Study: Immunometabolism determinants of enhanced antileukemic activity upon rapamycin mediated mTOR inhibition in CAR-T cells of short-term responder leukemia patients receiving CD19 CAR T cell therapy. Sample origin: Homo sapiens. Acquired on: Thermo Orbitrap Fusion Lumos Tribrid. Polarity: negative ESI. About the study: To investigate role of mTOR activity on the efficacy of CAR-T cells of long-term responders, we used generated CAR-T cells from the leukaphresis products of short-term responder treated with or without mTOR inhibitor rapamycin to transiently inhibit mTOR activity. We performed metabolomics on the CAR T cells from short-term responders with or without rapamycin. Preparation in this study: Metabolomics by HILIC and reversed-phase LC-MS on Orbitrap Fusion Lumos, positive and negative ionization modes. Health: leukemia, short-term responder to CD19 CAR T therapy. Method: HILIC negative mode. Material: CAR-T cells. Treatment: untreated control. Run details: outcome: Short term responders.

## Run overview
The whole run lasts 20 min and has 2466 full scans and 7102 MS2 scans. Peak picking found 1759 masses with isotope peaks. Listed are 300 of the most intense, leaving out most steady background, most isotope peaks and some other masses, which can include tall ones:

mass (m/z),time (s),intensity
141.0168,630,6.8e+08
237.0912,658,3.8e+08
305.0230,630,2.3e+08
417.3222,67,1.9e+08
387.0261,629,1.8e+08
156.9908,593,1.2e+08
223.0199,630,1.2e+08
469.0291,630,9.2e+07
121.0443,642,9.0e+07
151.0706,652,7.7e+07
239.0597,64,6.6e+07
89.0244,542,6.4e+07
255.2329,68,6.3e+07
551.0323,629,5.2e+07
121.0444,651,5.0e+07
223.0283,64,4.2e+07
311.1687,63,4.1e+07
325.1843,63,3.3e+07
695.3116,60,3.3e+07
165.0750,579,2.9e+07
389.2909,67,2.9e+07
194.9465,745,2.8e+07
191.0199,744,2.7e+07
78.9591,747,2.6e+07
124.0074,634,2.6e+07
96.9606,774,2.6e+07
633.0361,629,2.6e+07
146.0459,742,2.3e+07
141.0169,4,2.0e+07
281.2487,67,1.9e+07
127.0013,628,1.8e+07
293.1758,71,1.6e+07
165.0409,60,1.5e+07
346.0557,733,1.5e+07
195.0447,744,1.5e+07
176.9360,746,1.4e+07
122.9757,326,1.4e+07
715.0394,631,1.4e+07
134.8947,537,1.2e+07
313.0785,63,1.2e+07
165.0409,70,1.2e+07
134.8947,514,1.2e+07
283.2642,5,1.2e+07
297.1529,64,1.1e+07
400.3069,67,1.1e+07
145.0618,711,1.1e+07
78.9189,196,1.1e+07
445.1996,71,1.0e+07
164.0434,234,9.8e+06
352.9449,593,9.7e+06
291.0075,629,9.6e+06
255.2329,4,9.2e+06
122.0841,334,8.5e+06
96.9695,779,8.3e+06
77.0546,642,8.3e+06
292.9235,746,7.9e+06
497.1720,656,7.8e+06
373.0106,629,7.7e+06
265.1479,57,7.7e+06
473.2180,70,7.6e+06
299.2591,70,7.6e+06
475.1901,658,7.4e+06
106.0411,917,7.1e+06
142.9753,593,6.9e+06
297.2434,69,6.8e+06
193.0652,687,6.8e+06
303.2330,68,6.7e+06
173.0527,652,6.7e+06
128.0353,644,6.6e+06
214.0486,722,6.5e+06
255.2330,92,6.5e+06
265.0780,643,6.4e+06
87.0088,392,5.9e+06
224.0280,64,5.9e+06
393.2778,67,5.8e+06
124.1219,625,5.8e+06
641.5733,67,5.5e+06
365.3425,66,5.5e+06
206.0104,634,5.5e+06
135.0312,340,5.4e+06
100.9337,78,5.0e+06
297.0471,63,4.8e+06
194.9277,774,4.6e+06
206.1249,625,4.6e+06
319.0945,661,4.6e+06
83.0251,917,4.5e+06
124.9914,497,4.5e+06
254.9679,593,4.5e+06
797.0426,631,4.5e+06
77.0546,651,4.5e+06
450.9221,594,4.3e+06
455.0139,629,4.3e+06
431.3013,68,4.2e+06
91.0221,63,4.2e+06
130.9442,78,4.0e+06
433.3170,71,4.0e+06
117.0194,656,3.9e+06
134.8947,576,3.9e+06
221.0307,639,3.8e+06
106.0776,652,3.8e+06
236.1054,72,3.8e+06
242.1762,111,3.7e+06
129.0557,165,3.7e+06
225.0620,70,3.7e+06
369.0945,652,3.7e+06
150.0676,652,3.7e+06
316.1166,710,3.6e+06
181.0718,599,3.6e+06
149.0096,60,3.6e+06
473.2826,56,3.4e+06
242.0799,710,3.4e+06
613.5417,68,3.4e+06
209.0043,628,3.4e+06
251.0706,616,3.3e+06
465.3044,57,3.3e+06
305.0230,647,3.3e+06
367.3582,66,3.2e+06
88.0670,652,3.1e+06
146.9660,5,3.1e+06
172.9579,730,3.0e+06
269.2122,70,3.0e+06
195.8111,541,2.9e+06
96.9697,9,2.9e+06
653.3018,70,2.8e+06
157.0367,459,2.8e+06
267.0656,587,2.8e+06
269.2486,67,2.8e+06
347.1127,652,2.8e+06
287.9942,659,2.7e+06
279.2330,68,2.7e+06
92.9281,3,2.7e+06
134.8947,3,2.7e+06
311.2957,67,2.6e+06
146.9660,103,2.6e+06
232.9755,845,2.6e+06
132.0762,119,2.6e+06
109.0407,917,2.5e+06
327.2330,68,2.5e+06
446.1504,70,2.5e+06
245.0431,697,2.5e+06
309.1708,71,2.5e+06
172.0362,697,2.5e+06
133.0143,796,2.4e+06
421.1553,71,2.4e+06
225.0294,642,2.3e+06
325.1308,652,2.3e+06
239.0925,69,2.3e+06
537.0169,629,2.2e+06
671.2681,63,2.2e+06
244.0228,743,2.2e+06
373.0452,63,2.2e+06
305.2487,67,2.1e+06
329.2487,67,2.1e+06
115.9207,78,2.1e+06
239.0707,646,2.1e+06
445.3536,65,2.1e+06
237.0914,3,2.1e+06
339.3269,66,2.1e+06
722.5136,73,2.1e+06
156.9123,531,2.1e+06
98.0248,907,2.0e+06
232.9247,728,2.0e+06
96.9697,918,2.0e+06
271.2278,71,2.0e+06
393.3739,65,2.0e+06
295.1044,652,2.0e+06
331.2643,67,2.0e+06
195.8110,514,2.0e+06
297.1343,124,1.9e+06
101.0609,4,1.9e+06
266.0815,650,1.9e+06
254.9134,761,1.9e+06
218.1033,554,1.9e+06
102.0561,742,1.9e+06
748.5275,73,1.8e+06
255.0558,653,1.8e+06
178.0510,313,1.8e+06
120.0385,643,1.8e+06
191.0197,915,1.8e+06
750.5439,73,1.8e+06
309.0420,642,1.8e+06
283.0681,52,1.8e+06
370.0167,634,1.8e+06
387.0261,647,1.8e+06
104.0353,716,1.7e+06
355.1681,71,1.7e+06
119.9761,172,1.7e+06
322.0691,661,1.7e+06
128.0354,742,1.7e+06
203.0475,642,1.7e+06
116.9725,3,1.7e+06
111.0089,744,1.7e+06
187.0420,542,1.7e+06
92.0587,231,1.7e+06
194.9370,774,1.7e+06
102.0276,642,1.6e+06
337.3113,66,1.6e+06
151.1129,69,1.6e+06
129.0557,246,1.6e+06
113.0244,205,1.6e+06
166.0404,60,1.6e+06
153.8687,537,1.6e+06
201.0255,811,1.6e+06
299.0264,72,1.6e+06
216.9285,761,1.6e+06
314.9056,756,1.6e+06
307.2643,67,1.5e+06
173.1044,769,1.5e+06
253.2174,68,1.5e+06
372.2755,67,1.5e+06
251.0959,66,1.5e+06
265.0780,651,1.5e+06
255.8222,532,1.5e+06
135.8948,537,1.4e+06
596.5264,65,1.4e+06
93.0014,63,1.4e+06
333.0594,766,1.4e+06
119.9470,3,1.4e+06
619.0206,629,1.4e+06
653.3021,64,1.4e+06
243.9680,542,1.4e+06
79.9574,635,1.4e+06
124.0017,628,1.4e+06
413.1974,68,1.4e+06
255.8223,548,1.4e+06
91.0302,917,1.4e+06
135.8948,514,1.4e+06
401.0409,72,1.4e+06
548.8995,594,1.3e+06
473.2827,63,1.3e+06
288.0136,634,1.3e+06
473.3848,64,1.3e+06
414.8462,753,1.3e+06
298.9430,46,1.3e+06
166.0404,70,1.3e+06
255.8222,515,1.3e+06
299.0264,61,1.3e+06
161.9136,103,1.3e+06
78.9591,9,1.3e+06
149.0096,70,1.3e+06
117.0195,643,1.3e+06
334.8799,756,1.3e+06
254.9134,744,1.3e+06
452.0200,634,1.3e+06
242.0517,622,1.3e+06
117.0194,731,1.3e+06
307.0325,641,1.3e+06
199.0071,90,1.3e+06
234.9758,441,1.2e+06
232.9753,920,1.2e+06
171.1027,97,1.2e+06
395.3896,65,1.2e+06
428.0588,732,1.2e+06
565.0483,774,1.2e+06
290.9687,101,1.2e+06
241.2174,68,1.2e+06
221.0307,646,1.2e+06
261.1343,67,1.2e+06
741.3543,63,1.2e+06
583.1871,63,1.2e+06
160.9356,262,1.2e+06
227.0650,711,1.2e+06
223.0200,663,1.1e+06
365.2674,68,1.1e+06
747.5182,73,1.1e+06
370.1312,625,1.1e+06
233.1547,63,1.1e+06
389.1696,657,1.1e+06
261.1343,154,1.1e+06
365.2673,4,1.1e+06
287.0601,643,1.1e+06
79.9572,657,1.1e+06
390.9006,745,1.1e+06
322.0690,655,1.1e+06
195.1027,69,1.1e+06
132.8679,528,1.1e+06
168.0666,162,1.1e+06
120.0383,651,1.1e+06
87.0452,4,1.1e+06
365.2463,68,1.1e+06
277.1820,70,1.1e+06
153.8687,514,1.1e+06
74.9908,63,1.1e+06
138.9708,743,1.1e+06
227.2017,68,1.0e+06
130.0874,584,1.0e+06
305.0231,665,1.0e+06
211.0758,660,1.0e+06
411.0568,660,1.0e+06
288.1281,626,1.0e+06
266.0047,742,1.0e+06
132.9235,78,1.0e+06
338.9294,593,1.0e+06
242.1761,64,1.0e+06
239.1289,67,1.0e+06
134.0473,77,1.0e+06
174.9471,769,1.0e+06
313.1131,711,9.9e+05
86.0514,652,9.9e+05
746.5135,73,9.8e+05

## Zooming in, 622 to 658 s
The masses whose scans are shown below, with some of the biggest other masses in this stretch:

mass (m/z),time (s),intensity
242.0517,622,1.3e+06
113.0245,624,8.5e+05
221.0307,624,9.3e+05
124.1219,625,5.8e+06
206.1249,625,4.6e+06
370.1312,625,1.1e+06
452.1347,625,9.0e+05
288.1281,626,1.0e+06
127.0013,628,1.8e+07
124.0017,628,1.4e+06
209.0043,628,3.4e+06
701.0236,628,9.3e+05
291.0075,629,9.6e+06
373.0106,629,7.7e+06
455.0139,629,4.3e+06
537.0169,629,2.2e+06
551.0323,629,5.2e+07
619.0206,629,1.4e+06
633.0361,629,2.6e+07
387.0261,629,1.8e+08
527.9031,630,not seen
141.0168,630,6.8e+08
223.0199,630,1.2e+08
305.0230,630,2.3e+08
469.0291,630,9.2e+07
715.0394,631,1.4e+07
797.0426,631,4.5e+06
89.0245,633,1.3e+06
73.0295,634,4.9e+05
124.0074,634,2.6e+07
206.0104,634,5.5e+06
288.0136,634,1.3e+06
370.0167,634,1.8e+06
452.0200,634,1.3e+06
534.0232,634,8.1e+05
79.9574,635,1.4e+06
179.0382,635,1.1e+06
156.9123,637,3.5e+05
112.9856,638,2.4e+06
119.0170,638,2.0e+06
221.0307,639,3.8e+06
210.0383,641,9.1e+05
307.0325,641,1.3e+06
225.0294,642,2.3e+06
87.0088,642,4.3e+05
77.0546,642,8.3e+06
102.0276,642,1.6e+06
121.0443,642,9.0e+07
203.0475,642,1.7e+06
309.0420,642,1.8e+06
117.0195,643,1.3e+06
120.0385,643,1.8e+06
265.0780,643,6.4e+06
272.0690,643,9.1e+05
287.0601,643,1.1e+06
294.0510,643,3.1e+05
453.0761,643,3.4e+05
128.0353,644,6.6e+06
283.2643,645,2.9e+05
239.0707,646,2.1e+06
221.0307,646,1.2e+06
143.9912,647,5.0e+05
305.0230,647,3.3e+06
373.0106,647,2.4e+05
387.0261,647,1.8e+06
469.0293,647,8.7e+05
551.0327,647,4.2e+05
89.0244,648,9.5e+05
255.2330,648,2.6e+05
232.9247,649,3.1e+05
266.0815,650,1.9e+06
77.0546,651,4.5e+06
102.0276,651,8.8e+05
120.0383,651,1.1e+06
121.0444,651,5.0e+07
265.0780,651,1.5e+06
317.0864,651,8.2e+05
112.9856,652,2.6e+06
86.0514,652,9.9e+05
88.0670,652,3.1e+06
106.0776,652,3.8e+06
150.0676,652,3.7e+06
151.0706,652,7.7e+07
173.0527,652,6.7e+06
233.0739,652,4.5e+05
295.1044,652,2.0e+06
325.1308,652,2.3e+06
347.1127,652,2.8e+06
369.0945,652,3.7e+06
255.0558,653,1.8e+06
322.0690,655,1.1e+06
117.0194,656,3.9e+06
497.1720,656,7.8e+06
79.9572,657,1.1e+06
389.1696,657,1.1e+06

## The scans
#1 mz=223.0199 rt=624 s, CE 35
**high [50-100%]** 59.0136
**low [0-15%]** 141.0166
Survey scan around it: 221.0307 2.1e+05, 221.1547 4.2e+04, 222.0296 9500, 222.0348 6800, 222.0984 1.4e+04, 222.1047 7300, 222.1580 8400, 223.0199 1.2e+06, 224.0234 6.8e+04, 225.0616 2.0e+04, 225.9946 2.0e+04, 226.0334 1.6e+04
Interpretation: Reads as salt cluster ion (C6H9O6Na2-).

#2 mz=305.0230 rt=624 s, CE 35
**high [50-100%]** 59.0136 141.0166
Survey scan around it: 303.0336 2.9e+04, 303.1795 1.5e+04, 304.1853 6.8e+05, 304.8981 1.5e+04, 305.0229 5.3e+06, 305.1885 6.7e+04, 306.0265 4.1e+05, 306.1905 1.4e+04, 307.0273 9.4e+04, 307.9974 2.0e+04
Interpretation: Reads as salt cluster ion (C8H12O8Na3-). This scan alone may not settle the call.

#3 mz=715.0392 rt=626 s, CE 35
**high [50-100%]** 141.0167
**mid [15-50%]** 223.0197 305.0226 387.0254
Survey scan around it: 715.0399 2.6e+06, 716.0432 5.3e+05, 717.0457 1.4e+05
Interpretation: Reads as salt cluster ion (C18H27O18Na8-).

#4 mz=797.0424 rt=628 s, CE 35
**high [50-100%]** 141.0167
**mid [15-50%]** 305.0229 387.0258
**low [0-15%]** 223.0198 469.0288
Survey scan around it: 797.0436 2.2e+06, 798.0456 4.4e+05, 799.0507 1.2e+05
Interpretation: Reads as salt cluster ion (C20H30O20Na9-).

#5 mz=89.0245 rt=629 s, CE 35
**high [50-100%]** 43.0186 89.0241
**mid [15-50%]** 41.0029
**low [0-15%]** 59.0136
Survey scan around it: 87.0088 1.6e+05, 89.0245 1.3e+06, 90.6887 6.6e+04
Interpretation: The ion is C3H5O3-.
Annotated peaks: 89.0241 precursor; 59.0136 C2H3O2-; 43.0186 C2H3O-; 41.0029 C2HO-

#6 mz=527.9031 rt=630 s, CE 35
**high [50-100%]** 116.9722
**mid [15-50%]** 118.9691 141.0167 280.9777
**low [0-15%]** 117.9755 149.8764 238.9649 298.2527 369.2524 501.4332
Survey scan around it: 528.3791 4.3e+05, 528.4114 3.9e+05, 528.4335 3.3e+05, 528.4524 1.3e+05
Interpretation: Reads as inorganic or metal-containing ion.

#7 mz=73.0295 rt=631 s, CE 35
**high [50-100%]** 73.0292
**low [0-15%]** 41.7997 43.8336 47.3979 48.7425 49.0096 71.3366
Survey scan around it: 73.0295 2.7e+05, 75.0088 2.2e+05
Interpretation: Best ion formula, uncertain: C3H5O2-. This scan alone may not settle the call.

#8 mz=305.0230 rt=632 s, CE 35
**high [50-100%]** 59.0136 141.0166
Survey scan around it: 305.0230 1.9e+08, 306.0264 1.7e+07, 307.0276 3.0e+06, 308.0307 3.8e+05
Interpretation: Reads as salt cluster ion (C8H12O8Na3-).

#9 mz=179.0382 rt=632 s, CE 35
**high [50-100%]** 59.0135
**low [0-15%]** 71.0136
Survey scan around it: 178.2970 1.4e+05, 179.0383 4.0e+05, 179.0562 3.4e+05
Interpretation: Ion C6H11O4S-, likely [M-H]- of C6H12O4S; structure open. Class: Organooxygen compounds.
Annotated peaks: 71.0136 C3H3O2-; 59.0135 C2H3O2-

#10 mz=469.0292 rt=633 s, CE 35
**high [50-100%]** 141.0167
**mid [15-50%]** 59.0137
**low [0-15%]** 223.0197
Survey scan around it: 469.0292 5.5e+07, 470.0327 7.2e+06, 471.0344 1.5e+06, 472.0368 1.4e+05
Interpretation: Reads as salt cluster ion (C12H18O12Na5-).

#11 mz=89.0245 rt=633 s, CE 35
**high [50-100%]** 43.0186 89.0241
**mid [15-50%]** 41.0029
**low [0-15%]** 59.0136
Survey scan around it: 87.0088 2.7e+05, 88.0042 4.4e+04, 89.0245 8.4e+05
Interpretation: The ion is C3H5O3-.
Annotated peaks: 89.0241 precursor; 59.0136 C2H3O2-; 43.0186 C2H3O-; 41.0029 C2HO-

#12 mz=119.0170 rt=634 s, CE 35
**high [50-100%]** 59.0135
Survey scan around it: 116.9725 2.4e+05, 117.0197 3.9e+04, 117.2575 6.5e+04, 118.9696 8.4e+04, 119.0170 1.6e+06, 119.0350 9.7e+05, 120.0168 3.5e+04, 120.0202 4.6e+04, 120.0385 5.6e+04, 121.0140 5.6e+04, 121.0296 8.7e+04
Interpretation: The ion is C4H7O2S-. Another ion of the same compound would help confirm this.
Annotated peaks: 59.0135 C2H3O2-

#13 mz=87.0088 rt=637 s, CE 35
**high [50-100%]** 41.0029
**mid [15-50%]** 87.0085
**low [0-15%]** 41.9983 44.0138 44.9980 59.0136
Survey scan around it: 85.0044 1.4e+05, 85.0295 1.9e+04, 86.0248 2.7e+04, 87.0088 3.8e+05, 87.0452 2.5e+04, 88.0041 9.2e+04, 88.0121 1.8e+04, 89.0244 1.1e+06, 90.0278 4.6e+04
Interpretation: The ion is C3H3O3-.
Annotated peaks: 87.0085 precursor; 59.0136 C2H3O2-; 44.9980 CHO2-; 41.0029 C2HO-

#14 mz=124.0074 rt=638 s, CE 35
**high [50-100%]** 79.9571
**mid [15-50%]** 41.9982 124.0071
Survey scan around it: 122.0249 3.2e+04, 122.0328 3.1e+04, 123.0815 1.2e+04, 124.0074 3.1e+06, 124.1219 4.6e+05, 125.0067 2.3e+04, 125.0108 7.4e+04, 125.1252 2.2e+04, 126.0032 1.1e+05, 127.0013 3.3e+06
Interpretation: C2H7NO3S, seen as [M-H]-; assigned to Taurine, NCCS(=O)(=O)O. Class: Organic sulfonic acids and derivatives.
Possible structures for C2H7NO3S [M-H]- (probability): 93% Taurine, NCCS(=O)(=O)O; 7% something else
Annotated peaks: 124.0071 precursor; 41.9982 CNO-

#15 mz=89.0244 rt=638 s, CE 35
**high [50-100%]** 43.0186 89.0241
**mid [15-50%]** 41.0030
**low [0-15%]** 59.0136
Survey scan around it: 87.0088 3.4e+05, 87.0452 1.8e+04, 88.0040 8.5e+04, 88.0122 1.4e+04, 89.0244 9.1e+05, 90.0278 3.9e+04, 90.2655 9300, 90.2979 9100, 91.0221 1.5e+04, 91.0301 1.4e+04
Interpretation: The ion is C3H5O3-.
Annotated peaks: 89.0241 precursor; 59.0136 C2H3O2-; 43.0186 C2H3O-; 41.0030 C2HO-

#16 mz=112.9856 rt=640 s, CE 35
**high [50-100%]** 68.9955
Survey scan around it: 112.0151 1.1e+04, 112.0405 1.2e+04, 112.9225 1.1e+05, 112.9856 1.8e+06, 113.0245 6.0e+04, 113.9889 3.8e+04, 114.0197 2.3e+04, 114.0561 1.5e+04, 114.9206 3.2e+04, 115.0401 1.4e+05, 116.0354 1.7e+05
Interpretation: The ion is C2F3O2-. Class: Carboxylic acids and derivatives. May be an in-source fragment.
Annotated peaks: 68.9955 CF3-

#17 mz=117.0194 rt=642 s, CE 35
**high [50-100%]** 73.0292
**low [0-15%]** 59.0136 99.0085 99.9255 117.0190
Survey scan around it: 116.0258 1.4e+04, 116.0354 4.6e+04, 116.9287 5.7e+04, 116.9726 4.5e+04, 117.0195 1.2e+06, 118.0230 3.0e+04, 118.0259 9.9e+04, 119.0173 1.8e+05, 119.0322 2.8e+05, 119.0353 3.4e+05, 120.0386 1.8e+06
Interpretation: The ion is C4H5O4-.
Annotated peaks: 117.0190 precursor; 99.0085 C4H3O3-; 73.0292 C3H5O2-; 59.0136 C2H3O2-

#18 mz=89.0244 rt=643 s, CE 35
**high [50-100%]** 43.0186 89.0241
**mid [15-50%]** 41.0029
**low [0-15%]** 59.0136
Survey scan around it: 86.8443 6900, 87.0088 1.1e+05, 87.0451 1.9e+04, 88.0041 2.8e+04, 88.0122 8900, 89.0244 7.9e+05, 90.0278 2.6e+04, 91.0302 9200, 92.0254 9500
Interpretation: The ion is C3H5O3-.
Annotated peaks: 89.0241 precursor; 59.0136 C2H3O2-; 43.0186 C2H3O-; 41.0029 C2HO-

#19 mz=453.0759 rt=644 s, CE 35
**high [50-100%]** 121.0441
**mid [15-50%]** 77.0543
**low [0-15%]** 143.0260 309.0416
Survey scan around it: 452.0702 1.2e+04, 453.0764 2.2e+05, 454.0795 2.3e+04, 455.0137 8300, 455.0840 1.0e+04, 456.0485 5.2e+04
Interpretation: Candidate ion formulas, none certain: C23H18FN2O3S2- 0.24.

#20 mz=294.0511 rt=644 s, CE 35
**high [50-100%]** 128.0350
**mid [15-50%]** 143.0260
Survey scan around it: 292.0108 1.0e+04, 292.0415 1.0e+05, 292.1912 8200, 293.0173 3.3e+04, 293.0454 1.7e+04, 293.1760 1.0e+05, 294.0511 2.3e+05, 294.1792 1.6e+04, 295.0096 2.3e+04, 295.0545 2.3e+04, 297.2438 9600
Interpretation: Fragments with one fitting formula: 128.0350 C5H6NO3-. Candidate ion formulas, none certain: C6H18NO8P2- 0.78.

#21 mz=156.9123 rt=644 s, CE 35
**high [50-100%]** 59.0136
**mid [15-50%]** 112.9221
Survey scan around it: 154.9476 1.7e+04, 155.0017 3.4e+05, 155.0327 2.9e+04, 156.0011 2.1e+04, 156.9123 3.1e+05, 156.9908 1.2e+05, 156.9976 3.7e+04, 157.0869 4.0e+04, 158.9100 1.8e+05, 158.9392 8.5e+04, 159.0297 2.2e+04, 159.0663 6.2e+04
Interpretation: Losses from the precursor: CO2 to 112.9221.

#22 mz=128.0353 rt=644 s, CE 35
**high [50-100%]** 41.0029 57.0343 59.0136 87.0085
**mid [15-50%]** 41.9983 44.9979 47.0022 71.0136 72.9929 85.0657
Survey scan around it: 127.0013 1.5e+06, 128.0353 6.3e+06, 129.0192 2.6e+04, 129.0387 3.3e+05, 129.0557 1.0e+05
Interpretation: The ion is C5H6NO3-.
Annotated peaks: 87.0085 C3H3O3-; 72.9929 C2HO3-; 71.0136 C3H3O2-; 59.0136 C2H3O2-; 57.0343 C3H5O-; 44.9979 CHO2-; 41.9983 CNO-; 41.0029 C2HO-

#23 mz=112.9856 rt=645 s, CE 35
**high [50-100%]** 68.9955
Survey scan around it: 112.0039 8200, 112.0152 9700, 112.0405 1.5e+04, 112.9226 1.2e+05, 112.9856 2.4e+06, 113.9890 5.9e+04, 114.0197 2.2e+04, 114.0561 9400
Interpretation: The ion is C2F3O2-. May be an in-source fragment.
Annotated peaks: 68.9955 CF3-

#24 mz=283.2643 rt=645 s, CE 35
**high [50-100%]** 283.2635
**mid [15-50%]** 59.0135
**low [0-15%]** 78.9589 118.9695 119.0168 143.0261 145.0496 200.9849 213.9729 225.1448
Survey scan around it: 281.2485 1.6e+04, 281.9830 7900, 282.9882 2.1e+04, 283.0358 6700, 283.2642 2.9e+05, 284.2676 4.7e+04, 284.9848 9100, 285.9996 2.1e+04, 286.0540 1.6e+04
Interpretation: The ion is C18H35O2-.

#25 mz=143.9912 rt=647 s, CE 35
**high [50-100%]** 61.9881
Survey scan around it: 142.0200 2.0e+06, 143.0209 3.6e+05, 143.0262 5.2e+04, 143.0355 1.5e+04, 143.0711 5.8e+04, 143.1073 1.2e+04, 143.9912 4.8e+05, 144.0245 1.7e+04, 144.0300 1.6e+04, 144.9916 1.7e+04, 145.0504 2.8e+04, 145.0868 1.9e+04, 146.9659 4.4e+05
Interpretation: Reads as salt cluster ion (C2H3NO5Na-).

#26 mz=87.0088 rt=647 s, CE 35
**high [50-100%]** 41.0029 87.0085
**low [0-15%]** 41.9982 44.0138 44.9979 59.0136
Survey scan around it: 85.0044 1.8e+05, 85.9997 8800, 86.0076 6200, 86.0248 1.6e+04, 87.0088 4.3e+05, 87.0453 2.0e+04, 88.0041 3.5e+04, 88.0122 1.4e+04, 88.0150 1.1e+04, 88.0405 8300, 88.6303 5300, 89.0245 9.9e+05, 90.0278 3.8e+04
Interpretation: The ion is C3H3O3-.
Annotated peaks: 87.0085 precursor; 59.0136 C2H3O2-; 44.9979 CHO2-; 41.0029 C2HO-

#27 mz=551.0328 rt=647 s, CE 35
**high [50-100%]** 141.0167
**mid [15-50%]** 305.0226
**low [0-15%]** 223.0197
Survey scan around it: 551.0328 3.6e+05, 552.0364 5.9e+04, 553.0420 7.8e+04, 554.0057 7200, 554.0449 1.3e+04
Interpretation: Reads as salt cluster ion (C14H21O14Na6-).

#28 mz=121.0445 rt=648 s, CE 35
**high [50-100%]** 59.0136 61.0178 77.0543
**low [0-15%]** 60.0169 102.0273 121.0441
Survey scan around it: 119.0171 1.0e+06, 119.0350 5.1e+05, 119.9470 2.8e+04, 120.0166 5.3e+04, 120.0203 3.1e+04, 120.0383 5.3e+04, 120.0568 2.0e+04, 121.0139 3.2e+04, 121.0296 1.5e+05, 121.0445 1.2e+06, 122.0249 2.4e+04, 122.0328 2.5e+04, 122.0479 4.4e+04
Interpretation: Losses from the precursor: CO2 to 77.0543.

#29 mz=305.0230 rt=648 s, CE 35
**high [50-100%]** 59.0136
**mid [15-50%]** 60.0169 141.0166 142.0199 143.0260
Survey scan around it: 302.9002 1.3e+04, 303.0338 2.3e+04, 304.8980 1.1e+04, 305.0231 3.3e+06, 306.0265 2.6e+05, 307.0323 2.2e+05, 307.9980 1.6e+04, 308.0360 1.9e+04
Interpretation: Reads as salt cluster ion (C8H12O8Na3-).

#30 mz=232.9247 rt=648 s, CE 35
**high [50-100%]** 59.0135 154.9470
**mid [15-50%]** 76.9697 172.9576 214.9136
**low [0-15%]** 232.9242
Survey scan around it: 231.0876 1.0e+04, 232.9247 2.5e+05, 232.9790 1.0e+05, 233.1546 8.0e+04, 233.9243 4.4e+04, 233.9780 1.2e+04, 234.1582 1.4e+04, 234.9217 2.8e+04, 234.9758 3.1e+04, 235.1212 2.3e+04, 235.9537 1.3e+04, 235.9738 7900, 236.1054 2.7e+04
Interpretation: Reads as inorganic or metal-containing ion.

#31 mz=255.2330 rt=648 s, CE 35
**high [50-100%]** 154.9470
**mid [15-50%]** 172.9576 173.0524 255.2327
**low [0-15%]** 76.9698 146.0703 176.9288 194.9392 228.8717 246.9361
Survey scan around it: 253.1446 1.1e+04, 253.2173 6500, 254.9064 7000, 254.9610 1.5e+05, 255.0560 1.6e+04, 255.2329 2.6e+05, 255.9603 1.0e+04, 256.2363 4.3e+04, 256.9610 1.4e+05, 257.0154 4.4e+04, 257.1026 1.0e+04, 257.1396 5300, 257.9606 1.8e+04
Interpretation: The ion is C16H31O2-. Some main peaks are unassigned, so the spectrum may be mixed.

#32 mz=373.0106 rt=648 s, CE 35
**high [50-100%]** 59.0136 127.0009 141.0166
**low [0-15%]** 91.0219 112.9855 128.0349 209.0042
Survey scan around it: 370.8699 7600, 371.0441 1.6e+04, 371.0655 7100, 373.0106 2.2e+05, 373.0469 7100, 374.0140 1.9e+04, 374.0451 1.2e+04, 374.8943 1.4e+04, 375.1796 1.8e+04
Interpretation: Fragments with one fitting formula: 128.0349 C5H6NO3-, 59.0136 C2H3O2-.

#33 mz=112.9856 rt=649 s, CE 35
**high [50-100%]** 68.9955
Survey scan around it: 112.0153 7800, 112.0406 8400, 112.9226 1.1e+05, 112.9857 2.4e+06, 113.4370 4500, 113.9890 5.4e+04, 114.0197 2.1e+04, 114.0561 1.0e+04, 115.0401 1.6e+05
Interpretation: Likely Trifluoroacetic acid, O=C(O)C(F)(F)F (C2HF3O2, [M-H]-). Class: Carboxylic acids and derivatives. This scan alone may not settle the call.
Possible structures for C2HF3O2 [M-H]- (probability): 78% Trifluoroacetic acid, O=C(O)C(F)(F)F; 22% something else
Annotated peaks: 68.9955 CF3-

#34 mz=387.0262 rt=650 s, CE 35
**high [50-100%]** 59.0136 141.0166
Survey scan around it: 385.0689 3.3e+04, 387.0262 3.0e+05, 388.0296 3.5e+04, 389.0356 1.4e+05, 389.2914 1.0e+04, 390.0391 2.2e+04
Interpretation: Reads as salt cluster ion (C10H15O10Na4-).

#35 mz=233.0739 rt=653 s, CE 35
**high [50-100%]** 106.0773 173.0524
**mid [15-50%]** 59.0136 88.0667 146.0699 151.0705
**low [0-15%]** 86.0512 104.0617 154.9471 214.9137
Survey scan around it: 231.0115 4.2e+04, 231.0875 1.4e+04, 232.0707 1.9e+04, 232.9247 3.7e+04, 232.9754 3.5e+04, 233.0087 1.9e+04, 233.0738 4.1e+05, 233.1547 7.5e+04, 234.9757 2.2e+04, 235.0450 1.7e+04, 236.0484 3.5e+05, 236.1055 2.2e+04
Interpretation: Losses from the precursor: C2H4O2 to 173.0524. Fragments with one fitting formula: 59.0136 C2H3O2-.

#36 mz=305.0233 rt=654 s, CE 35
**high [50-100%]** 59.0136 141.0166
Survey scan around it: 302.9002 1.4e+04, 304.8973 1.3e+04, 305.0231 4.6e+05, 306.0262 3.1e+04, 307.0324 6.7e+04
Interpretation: Reads as salt cluster ion (C8H12O8Na3-).

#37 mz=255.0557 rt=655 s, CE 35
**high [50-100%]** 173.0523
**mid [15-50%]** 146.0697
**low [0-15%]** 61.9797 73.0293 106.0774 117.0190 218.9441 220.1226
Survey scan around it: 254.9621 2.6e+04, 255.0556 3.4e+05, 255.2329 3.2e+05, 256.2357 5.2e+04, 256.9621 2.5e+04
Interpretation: Fragments with one fitting formula: 117.0190 C4H5O4-, 73.0293 C3H5O2-. The spectrum may be mixed.

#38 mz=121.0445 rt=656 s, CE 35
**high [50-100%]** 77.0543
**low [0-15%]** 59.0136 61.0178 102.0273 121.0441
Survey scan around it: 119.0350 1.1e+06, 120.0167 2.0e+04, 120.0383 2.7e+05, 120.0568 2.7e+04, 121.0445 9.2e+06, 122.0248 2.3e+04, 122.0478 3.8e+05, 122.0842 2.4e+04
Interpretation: Losses from the precursor: CO2 to 77.0543.

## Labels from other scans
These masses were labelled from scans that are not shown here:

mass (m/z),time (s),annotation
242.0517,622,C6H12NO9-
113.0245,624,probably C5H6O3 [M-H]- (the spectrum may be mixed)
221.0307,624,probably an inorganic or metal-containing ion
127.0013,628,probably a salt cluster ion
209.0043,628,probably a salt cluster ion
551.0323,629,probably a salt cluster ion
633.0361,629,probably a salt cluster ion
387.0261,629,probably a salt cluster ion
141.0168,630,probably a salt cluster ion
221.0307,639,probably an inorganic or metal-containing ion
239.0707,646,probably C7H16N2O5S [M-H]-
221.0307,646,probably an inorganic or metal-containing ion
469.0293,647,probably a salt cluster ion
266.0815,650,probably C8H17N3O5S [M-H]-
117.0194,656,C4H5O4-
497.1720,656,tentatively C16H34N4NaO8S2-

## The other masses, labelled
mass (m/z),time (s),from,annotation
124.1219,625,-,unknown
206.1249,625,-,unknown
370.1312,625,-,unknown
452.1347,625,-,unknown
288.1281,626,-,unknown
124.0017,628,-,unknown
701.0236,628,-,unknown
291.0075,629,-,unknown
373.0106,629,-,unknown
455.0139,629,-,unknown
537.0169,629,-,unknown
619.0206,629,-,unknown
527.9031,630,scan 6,"probably an inorganic or metal-containing ion (not in the survey scan, so doubtful)"
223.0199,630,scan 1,probably a salt cluster ion
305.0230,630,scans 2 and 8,probably a salt cluster ion
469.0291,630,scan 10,probably a salt cluster ion
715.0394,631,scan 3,probably a salt cluster ion
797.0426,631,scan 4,probably a salt cluster ion
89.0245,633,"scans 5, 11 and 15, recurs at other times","C3H5O3- (perhaps background, or a peak's tail)"
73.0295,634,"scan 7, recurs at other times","tentatively C3H5O2- (perhaps background, or a peak's tail)"
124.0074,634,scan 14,"Taurine, C2H7NO3S [M-H]-"
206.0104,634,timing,probably [M-H+CH3COONa]- of the molecule that gives 124.0074 (Taurine)
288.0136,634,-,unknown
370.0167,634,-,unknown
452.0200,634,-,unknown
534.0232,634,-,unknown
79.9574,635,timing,probably an in-source fragment of the molecule that gives 124.0074 (Taurine)
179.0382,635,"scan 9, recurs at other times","probably C6H12O4S [M-H]- (perhaps background, or a peak's tail)"
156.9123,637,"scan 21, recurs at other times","unknown (perhaps background, or a peak's tail)"
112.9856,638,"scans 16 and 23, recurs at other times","C2F3O2- (perhaps background, or a peak's tail)"
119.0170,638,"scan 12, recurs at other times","probably C4H7O2S- (perhaps background, or a peak's tail)"
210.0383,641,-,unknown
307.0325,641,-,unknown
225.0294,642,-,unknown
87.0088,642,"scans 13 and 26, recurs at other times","C3H3O3- (perhaps background, or a peak's tail)"
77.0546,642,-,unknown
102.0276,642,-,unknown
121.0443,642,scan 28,unknown
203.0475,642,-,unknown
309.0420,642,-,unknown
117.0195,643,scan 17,C4H5O4-
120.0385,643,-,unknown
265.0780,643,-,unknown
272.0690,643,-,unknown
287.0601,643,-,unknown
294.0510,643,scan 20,unknown
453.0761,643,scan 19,unknown
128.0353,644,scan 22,C5H6NO3-
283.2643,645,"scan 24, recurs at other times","probably C18H35O2- (perhaps background, or a peak's tail)"
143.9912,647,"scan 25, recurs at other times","probably a salt cluster ion (perhaps background, or a peak's tail)"
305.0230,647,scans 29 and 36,probably a salt cluster ion
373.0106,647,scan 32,unknown
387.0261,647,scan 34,probably a salt cluster ion
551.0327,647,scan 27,probably a salt cluster ion
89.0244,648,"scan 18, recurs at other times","C3H5O3- (perhaps background, or a peak's tail)"
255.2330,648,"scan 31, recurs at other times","probably C16H31O2- (the spectrum may be mixed) (perhaps background, or a peak's tail)"
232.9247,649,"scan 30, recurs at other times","probably an inorganic or metal-containing ion (perhaps background, or a peak's tail)"
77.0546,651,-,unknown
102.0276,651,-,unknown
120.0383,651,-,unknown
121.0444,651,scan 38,unknown
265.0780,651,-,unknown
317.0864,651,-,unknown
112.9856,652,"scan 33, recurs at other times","likely Trifluoroacetic acid, C2HF3O2 [M-H]-, usually a lab contaminant (perhaps background, or a peak's tail)"
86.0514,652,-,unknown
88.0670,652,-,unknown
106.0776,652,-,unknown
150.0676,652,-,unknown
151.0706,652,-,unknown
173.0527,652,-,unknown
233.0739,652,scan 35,unknown
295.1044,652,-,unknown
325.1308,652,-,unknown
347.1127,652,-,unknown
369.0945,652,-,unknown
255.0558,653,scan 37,unknown
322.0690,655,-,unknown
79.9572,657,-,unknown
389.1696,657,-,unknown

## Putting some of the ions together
- At 634 s, 3 masses probably come from one molecule, Taurine (C2H7NO3S): 124.0074 [M-H]-, 206.0104 [M-H+CH3COONa]- and 79.9574 fragment.